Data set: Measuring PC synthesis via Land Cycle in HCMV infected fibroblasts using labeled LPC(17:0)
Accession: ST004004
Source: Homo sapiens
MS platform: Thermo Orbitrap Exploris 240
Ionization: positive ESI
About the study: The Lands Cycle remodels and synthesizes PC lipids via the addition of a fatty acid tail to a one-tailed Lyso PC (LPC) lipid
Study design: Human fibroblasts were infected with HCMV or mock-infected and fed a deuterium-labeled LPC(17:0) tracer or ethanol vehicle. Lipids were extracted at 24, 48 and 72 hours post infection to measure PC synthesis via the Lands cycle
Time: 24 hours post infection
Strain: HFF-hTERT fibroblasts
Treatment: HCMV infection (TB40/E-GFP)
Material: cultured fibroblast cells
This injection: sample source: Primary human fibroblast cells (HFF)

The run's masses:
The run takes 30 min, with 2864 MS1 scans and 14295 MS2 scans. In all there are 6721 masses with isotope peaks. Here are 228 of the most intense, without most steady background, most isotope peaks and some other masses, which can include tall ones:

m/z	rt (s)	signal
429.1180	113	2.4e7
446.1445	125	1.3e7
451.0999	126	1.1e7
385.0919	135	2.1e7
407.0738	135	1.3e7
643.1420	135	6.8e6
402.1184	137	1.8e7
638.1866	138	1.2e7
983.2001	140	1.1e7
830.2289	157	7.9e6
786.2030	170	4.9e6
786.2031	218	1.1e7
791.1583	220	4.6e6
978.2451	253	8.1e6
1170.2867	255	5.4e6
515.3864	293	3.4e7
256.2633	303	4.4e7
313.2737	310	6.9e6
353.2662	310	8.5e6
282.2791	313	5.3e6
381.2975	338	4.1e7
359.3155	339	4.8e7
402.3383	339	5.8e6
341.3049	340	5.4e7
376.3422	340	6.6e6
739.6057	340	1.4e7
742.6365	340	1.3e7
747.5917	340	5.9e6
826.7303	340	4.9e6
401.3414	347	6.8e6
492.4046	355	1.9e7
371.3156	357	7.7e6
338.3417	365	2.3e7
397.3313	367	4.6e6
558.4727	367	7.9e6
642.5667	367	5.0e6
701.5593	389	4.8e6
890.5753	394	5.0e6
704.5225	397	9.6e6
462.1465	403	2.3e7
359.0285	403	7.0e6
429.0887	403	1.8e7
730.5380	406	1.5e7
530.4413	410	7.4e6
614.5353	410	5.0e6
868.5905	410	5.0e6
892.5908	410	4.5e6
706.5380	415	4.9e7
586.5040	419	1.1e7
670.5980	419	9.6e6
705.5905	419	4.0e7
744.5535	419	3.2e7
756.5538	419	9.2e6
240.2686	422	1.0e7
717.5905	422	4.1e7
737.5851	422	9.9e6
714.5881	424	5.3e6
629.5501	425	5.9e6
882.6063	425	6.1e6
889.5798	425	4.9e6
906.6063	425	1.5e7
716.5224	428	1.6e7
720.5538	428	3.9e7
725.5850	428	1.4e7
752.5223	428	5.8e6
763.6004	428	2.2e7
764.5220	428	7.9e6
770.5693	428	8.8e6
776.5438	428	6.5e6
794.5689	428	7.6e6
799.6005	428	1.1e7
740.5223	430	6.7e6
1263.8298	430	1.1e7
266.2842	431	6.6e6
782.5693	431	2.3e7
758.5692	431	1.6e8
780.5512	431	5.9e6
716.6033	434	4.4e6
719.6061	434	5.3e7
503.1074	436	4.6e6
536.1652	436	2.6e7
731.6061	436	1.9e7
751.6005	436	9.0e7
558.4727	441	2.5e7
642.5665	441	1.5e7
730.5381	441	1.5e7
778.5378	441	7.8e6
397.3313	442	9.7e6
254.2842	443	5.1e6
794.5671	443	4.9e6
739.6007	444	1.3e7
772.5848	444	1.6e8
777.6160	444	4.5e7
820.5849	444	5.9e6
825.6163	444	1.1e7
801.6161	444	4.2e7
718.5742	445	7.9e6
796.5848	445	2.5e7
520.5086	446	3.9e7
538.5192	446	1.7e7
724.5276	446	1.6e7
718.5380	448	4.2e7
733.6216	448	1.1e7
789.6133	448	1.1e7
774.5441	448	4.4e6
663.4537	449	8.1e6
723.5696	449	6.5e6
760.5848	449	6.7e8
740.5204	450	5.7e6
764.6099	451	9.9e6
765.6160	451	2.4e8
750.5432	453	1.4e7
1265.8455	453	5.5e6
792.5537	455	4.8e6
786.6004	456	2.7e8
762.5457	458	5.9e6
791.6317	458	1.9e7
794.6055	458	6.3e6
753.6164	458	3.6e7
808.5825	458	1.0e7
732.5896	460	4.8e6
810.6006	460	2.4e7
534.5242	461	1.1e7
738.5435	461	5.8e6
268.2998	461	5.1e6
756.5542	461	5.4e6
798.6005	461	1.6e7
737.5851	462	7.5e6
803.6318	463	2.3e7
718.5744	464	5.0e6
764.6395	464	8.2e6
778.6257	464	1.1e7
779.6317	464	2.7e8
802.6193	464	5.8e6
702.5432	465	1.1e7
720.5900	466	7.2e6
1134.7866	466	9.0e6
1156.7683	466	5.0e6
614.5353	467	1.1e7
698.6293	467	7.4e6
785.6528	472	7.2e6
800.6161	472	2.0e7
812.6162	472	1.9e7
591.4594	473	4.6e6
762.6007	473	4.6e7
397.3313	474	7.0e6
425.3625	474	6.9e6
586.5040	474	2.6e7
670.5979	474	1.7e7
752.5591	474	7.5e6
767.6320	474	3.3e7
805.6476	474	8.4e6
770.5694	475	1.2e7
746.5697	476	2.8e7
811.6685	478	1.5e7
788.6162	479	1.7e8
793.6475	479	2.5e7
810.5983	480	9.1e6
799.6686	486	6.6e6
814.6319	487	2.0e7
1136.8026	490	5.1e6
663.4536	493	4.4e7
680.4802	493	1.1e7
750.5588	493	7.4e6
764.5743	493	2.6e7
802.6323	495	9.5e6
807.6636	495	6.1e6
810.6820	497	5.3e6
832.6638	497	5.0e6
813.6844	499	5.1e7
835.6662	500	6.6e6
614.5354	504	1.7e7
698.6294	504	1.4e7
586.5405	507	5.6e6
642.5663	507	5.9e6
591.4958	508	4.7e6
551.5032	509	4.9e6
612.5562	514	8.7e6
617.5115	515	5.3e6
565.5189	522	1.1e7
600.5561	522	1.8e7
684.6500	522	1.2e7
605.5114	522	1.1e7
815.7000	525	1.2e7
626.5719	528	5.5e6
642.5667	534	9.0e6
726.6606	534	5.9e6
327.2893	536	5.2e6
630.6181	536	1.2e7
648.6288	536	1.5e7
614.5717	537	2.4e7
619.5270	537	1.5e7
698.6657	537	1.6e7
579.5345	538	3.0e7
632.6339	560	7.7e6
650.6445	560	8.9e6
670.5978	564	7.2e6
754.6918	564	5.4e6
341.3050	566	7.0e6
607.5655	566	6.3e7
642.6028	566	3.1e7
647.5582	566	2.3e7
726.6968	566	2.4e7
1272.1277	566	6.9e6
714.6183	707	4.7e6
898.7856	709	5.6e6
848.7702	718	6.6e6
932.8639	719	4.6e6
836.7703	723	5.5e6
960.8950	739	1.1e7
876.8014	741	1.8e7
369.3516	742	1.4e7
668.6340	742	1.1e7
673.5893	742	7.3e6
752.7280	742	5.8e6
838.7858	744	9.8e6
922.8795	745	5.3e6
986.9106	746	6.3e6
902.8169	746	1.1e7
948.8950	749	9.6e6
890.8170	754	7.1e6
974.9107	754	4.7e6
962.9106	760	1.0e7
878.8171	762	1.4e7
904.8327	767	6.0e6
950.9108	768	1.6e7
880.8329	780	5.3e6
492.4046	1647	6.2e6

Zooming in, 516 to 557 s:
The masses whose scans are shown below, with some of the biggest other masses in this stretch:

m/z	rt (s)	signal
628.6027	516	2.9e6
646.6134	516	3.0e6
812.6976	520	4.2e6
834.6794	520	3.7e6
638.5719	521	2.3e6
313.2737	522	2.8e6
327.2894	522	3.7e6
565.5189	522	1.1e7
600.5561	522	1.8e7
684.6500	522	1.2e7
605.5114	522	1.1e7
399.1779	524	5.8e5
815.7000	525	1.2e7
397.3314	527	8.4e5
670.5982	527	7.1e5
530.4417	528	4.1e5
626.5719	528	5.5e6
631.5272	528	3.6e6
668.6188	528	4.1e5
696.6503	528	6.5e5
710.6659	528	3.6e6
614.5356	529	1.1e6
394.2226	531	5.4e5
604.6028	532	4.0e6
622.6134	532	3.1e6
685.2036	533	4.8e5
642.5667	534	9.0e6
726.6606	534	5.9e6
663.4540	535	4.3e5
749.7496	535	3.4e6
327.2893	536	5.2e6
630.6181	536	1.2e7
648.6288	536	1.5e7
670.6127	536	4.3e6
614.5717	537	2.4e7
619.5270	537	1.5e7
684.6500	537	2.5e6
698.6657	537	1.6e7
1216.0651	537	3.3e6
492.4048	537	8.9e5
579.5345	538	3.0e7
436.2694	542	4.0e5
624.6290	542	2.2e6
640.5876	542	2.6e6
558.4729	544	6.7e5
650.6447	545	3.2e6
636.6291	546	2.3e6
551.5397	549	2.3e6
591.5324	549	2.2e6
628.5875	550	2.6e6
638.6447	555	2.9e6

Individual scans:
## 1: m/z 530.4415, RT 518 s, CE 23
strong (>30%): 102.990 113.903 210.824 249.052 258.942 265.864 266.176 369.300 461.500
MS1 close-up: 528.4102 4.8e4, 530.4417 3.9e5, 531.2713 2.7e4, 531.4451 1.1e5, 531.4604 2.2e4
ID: Best ion formula, uncertain: C30H60NO6+. Confidence 0.52.
Fragment ions:
  266.176: C15H24NO3+
  369.300: C22H41O4+

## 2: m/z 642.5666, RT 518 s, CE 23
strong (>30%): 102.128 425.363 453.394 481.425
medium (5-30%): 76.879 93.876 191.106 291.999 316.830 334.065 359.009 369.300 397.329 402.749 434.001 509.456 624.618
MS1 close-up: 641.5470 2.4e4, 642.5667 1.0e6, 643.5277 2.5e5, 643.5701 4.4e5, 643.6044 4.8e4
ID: The ion is C38H76NO6+. Confidence 0.99.
Fragment ions:
  191.106: C12H15O2+
  369.300: C22H41O4+
  425.363: C26H49O4+
  453.394: C28H53O4+
  481.425: C30H57O4+
  509.456: C32H61O4+

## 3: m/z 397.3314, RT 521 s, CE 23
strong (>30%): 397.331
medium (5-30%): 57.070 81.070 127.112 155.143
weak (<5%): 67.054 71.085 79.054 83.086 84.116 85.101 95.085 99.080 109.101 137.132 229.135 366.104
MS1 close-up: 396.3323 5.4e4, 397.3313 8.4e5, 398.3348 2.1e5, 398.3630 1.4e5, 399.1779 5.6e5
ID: The ion is C24H45O4+. Confidence 0.99.
Fragment ions:
  57.070: C4H9+
  67.054: C5H7+
  71.085: C5H11+
  79.054: C6H7+
  81.070: C6H9+
  83.086: C6H11+
  85.101: C6H13+
  95.085: C7H11+
  99.080: C6H11O+
  109.101: C8H13+
  127.112: C8H15O+
  137.132: C10H17+
  155.143: C10H19O+
  397.331: C24H45O4+ (precursor)

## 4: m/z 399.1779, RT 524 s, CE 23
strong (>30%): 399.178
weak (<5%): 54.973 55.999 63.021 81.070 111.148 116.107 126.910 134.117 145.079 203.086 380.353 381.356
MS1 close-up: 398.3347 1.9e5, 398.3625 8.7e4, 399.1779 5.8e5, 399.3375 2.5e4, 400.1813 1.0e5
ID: Best ion formula, uncertain: C21H28NaO6+. Another ion of the same compound would help confirm this.

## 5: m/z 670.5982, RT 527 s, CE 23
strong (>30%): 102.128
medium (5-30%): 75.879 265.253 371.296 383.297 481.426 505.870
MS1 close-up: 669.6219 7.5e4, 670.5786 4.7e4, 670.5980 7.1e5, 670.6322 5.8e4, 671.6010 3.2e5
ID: The ion is C40H80NO6+. Confidence 0.97. Class: Glycerolipids. This scan alone may not settle the call.
Fragment ions:
  265.253: C18H33O+
  481.426: C30H57O4+

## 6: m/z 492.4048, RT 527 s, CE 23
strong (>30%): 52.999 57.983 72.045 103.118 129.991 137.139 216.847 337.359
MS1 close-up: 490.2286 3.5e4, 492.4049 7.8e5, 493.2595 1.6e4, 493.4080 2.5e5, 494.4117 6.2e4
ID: Best ion formula, uncertain: C30H54NO4+. This scan alone may not settle the call. Much of the strong signal is not assigned to this ion.

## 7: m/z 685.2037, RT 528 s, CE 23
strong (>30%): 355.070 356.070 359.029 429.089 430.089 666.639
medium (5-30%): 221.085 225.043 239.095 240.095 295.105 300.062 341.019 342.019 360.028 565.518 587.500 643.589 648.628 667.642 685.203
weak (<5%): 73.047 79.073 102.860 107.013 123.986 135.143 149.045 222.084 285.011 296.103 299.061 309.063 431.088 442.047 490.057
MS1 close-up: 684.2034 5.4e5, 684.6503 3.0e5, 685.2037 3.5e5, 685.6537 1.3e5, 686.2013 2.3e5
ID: Likely siloxane background ion. Confidence 0.95. The spectrum may be mixed.

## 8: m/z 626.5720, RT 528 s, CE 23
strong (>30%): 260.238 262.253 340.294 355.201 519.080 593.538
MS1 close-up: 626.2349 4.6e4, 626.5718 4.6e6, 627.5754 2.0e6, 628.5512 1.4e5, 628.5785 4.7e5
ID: The ion is C38H76NO5+. This scan alone may not settle the call. Confidence 0.98.
Fragment ions:
  260.238: C18H30N+
  262.253: C18H32N+

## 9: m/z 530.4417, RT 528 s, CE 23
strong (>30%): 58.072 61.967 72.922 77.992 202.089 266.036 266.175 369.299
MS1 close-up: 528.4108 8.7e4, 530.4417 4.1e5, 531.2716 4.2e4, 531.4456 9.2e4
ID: Best ion formula, uncertain: C30H60NO6+. Much of the strong signal is not assigned to this ion.

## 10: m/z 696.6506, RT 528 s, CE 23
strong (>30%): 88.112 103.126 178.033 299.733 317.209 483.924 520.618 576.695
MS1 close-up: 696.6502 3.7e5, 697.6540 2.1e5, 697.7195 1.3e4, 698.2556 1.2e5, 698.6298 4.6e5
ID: Best ion formula, uncertain: C43H86NO5+. This scan alone may not settle the call.

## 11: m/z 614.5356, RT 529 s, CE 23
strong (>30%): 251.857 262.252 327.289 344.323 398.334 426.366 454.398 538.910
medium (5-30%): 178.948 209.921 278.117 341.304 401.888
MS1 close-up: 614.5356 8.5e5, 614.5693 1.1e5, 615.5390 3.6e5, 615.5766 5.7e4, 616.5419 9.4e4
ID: Best ion formula, uncertain: C36H72NO6+. This scan alone may not settle the call. Much of the strong signal is not assigned to this ion.

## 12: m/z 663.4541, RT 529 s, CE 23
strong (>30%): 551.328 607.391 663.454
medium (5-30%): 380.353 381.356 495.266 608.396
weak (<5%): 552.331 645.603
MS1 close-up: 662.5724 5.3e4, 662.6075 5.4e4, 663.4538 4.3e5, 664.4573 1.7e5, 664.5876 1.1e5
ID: [M+H]+ of C42H63O4P, probably Tris(2,4-di-tert-butylphenyl)phosphate, CC(C)(C)c1ccc(OP(=O)(Oc2ccc(C(C)(C)C)cc2C(C)(C)C)Oc2ccc(C(C)(C)C)cc2C(C)(C)C)c(C(C)(C)C)c1. Confidence 0.78.
Candidates for C42H63O4P [M+H]+, with the chance of each:
  Tris(2,4-di-tert-butylphenyl)phosphate, CC(C)(C)c1ccc(OP(=O)(Oc2ccc(C(C)(C)C)cc2C(C)(C)C)Oc2ccc(C(C)(C)C)cc2C(C)(C)C)c(C(C)(C)C)c1: 0.78
  not listed: 0.22
Fragment ions:
  495.266: C30H40O4P+
  551.328: C34H48O4P+
  607.391: C38H56O4P+ (C4H8 lost)
  663.454: C42H64O4P+ (precursor)

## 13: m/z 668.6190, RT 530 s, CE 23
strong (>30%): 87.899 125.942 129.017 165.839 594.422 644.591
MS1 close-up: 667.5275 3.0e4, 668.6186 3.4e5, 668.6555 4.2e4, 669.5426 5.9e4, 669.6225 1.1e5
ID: Best ion formula, uncertain: C41H82NO5+. Much of the strong signal is not assigned to this ion.

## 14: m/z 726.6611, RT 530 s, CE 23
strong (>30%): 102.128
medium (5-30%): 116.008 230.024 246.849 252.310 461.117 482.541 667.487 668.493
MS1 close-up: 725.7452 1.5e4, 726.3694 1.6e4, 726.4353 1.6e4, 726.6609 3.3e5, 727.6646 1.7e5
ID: Best ion formula, uncertain: C44H88NO6+. Confidence 0.51.

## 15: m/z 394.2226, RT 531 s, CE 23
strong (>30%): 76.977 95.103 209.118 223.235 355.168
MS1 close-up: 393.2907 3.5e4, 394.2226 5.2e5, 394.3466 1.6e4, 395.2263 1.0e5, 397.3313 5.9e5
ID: Best ion formula, uncertain: C21H32NO6+. Another ion of the same compound would help confirm this.

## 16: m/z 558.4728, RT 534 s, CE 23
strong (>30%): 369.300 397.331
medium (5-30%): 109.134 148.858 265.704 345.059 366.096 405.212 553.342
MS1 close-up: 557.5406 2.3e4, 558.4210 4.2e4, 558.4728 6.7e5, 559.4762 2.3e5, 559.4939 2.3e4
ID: Best ion formula, uncertain: C32H64NO6+.
Fragment ions:
  369.300: C22H41O4+
  397.331: C24H45O4+

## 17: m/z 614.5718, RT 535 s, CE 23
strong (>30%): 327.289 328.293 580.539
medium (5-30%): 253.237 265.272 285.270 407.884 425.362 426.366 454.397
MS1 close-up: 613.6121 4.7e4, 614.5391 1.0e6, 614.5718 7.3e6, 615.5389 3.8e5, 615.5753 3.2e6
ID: The ion is C37H76NO5+.

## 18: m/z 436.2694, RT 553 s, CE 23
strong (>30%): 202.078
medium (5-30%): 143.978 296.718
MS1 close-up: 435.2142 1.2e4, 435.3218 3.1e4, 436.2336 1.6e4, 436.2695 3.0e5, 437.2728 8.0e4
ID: Best ion formula, uncertain: C24H38NO6+. Confidence 0.62.
Fragment ions:
  202.078: C16H10+•

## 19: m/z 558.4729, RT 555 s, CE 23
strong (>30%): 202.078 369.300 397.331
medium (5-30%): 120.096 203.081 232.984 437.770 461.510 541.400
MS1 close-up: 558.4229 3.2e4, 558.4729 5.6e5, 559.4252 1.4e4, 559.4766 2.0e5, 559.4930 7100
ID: C32H64NO6+; most likely C32H60O6 as [M+NH4]+. No structure assigned. Confidence 0.96.
Candidates for C32H60O6 [M+NH4]+, with the chance of each:
  2,2-bis(octanoyloxymethyl)butyl decanoate, CCCCCCCCCC(=O)OCC(CC)(COC(=O)CCCCCCC)COC(=O)CCCCCCC: 0.08
  not listed: 0.92
Fragment ions:
  369.300: C22H41O4+
  397.331: C24H45O4+

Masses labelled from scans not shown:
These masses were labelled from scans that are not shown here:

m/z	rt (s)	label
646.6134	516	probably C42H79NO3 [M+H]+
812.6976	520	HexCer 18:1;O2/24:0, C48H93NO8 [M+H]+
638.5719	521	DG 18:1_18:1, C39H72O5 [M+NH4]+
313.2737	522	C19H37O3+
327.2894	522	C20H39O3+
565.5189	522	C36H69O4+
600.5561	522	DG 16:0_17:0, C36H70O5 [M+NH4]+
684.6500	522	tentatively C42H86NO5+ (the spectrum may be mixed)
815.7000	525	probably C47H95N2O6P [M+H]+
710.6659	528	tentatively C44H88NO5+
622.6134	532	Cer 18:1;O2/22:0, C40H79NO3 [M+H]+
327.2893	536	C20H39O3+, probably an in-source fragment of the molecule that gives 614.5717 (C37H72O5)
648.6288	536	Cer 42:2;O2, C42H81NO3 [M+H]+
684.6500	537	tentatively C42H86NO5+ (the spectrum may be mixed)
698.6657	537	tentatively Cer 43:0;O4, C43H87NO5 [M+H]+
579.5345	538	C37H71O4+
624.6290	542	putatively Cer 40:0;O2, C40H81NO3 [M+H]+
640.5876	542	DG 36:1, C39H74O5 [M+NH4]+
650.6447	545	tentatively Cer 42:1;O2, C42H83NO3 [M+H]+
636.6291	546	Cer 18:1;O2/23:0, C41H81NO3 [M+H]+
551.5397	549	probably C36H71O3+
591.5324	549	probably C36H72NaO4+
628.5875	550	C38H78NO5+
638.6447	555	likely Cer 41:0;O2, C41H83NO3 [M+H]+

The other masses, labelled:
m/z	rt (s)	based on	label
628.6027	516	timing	probably [M+H-H2O]+ of the molecule that gives 646.6134 (C42H79NO3)
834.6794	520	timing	probably [M+Na]+ of the molecule that gives 812.6976 (HexCer 18:1;O2/24:0)
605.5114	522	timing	probably [M+Na]+ of the molecule that gives 600.5561 (DG 16:0_17:0)
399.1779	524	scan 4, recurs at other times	tentatively C21H28NaO6+ (perhaps background, or a peak's tail)
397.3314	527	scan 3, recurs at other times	C24H45O4+ (perhaps background, or a peak's tail)
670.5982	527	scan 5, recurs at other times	probably C40H80NO6+ (perhaps background, or a peak's tail)
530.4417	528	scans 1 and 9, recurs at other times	tentatively C30H60NO6+ (perhaps background, or a peak's tail)
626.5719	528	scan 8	probably C38H76NO5+
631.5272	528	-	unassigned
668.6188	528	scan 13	tentatively C41H82NO5+ (the spectrum may be mixed)
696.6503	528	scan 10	tentatively C43H86NO5+
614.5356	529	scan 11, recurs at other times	tentatively C36H72NO6+ (the spectrum may be mixed) (perhaps background, or a peak's tail)
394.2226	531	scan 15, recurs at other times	tentatively C21H32NO6+ (perhaps background, or a peak's tail)
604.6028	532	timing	probably [M+H-H2O]+ of the molecule that gives 622.6134 (Cer 18:1;O2/22:0)
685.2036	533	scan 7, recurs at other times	probably a siloxane background ion (perhaps background, or a peak's tail)
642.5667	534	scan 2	C38H76NO6+
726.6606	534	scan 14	tentatively C44H88NO6+
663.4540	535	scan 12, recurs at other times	likely Tris(2,4-di-tert-butylphenyl)phosphate, C42H63O4P [M+H]+, usually a lab contaminant (perhaps background, or a peak's tail)
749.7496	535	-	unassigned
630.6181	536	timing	probably [M+H-H2O]+ of the molecule that gives 648.6288 (Cer 42:2;O2)
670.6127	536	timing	probably [M+Na]+ of the molecule that gives 648.6288 (Cer 42:2;O2)
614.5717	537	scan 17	probably C37H76NO5+, which with 619.5270, 1216.0651 and 327.2893 fits [M+NH4]+ of C37H72O5
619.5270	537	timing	probably [M+Na]+ of the molecule that gives 614.5717 (C37H72O5)
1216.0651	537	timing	probably [2M+Na]+ of the molecule that gives 614.5717 (C37H72O5)
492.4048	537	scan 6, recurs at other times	tentatively C30H54NO4+ (the spectrum may be mixed) (perhaps background, or a peak's tail)
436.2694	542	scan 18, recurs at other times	tentatively C24H38NO6+ (perhaps background, or a peak's tail)
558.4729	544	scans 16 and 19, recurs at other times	probably C32H60O6 [M+NH4]+ (perhaps background, or a peak's tail)

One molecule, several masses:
- At 516 s, 2 masses probably come from one molecule, C42H79NO3: 646.6134 [M+H]+ and 628.6027 [M+H-H2O]+.
- At 520 s, 2 masses probably come from one molecule, HexCer 18:1;O2/24:0 (C48H93NO8): 812.6976 [M+H]+ and 834.6794 [M+Na]+.
- At 522 s, 2 masses probably come from one molecule, DG 16:0_17:0 (C36H70O5): 600.5561 [M+NH4]+ and 605.5114 [M+Na]+.
- At 532 s, 2 masses probably come from one molecule, Cer 18:1;O2/22:0 (C40H79NO3): 622.6134 [M+H]+ and 604.6028 [M+H-H2O]+.
- At 536 s, 3 masses probably come from one molecule, Cer 42:2;O2 (C42H81NO3): 648.6288 [M+H]+, 670.6127 [M+Na]+ and 630.6181 [M+H-H2O]+.
- At 537 s, 4 masses probably come from one molecule, C37H72O5: 614.5717 [M+NH4]+, 619.5270 [M+Na]+, 1216.0651 [2M+Na]+ and 327.2893 fragment.